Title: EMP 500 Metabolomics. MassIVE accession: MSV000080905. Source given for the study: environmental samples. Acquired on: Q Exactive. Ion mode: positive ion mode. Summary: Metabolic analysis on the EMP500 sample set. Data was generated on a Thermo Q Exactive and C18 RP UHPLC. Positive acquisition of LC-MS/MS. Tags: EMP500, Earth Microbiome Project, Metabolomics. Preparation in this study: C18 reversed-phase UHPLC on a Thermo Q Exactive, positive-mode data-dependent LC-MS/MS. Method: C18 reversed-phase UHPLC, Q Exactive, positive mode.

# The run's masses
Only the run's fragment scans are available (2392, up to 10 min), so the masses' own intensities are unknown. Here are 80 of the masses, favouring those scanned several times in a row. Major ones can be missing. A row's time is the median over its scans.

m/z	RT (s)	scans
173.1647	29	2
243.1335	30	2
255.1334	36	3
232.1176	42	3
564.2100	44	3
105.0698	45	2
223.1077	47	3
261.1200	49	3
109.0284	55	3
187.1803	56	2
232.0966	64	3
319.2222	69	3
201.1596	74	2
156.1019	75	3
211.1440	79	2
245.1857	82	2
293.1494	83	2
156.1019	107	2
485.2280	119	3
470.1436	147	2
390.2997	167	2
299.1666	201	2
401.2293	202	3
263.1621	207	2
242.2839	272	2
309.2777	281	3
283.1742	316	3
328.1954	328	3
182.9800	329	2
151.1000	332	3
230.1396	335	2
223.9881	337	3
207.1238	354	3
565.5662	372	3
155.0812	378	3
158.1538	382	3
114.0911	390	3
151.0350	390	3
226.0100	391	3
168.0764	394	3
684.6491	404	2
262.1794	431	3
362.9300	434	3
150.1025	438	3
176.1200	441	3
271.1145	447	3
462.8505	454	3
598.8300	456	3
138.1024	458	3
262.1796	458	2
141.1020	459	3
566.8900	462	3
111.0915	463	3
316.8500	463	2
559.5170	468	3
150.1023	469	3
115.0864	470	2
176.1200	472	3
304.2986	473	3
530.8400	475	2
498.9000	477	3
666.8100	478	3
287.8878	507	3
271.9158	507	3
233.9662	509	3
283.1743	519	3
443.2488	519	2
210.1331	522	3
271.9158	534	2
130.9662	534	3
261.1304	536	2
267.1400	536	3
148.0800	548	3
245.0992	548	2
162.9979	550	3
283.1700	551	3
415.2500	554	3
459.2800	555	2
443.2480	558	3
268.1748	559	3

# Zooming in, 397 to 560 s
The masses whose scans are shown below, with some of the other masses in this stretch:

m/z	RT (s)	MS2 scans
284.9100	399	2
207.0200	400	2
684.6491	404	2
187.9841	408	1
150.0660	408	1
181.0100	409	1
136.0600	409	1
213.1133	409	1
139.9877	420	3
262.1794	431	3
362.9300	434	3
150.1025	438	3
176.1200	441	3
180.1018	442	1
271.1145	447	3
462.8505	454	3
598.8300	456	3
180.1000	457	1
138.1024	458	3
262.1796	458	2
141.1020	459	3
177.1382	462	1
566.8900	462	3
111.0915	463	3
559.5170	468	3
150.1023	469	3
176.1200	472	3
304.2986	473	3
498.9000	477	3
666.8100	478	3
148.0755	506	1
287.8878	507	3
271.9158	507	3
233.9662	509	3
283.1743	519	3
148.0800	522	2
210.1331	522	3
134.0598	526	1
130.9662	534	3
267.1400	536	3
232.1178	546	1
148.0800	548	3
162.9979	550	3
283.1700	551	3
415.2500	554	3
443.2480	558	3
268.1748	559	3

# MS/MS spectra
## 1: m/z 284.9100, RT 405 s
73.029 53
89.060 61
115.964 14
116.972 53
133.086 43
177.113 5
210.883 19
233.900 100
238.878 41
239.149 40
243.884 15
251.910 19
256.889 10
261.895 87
Likely inorganic or metal-containing ion. Confidence 0.80.

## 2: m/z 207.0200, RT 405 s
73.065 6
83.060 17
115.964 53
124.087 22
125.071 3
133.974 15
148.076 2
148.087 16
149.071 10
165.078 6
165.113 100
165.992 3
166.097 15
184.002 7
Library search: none. Formula: undetermined.

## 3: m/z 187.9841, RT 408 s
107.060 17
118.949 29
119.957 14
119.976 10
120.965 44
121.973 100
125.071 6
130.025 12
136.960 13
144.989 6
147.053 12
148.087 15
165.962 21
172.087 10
Likely inorganic or metal-containing ion. Confidence 0.80.

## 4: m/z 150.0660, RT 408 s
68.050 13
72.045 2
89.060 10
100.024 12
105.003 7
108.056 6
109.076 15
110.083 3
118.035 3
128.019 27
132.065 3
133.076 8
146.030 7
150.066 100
Composition C7H8N3O+; not identified further. A better scan would help confirm this.

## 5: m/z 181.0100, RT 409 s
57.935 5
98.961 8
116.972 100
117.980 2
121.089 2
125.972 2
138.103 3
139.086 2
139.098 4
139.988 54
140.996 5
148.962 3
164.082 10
Likely inorganic or metal-containing ion. A better scan would help confirm this. Confidence 0.78.

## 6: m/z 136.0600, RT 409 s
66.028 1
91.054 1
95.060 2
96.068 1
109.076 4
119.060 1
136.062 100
Best ion formula, uncertain: C4H10NO4+. A better scan would help confirm this.

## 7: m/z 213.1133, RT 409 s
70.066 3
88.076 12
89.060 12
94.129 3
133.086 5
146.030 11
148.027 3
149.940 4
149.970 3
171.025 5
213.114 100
Likely inorganic or metal-containing ion. A better scan would help confirm this. Confidence 0.78.

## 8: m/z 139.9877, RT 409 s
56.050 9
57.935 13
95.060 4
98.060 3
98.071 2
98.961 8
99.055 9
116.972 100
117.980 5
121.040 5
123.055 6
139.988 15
Probably not a sample metabolite as such: nickel adduct ion, NiC4H6N2+. Confidence 0.60.

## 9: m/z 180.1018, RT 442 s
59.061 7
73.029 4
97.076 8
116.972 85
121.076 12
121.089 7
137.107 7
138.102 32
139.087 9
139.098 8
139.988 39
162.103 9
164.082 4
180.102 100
Best ion formula, uncertain: C10H14NO2+.

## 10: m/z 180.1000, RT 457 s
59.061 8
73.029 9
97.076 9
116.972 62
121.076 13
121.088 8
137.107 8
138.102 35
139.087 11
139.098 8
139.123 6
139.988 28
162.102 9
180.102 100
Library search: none. Formula: undetermined. Small ions: 139.098 C6H11N4+, 139.087 C7H11N2O+, 138.102 C7H12N3+, 121.076 C7H9N2+, 73.029 C3H5O2+, 59.061 C2H7N2+.

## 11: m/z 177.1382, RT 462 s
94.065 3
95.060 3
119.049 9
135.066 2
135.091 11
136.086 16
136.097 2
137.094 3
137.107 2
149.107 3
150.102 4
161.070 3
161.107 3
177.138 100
Best ion formula, uncertain: C11H17N2+.

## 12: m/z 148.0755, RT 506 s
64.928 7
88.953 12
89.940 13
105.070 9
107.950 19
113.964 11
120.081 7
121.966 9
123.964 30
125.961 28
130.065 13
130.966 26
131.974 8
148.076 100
Best ion formula, uncertain: C9H10NO+. Some main peaks are unassigned, so the spectrum may be mixed.

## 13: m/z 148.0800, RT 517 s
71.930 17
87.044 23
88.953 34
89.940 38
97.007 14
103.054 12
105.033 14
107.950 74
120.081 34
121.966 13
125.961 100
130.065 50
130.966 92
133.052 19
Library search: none. Formula: undetermined.

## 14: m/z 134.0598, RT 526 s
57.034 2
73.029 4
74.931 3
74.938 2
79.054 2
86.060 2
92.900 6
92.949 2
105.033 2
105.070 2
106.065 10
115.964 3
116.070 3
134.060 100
C8H8NO+; most likely C8H7NO as [M+H]+. No structure assigned.

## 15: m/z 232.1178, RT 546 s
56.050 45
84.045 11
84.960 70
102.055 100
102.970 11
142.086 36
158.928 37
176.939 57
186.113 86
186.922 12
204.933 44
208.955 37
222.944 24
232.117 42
Composition C10H18NO5+; not identified further.

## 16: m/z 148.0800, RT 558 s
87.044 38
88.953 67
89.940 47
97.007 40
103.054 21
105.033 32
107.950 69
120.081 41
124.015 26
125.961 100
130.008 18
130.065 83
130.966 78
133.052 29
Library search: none. Formula: undetermined.

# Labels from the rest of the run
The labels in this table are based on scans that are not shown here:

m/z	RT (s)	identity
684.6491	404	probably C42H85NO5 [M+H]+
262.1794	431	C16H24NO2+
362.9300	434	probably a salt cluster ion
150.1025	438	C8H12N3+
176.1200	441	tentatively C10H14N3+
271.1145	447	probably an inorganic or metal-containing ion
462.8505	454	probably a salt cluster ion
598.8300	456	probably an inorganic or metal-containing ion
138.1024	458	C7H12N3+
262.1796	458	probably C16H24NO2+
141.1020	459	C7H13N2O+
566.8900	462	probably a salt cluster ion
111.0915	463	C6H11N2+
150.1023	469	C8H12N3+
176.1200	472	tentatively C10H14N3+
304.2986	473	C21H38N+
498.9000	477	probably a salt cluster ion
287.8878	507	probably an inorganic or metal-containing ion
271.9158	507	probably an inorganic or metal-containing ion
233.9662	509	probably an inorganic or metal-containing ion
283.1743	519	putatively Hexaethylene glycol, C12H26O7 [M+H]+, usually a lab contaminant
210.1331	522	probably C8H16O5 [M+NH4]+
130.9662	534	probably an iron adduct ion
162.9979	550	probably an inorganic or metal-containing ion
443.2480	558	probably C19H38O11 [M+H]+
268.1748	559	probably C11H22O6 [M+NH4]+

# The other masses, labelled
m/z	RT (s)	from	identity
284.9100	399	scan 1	probably an inorganic or metal-containing ion
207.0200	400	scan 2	unknown
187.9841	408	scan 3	probably an inorganic or metal-containing ion
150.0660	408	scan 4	probably C7H8N3O+
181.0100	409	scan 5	probably an inorganic or metal-containing ion
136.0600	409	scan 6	tentatively C4H10NO4+
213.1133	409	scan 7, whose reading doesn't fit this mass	unknown
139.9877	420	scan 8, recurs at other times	probably a nickel adduct ion (perhaps background, or a peak's tail)
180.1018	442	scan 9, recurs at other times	tentatively C10H14NO2+ (perhaps background, or a peak's tail)
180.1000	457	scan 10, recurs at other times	unknown (perhaps background, or a peak's tail)
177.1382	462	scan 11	tentatively C11H17N2+
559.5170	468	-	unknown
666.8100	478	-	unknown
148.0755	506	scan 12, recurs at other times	tentatively C9H10NO+ (the spectrum may be mixed) (perhaps background, or a peak's tail)
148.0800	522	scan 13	unknown
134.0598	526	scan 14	probably C8H7NO [M+H]+
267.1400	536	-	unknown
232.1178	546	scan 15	probably C10H18NO5+
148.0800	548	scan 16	unknown
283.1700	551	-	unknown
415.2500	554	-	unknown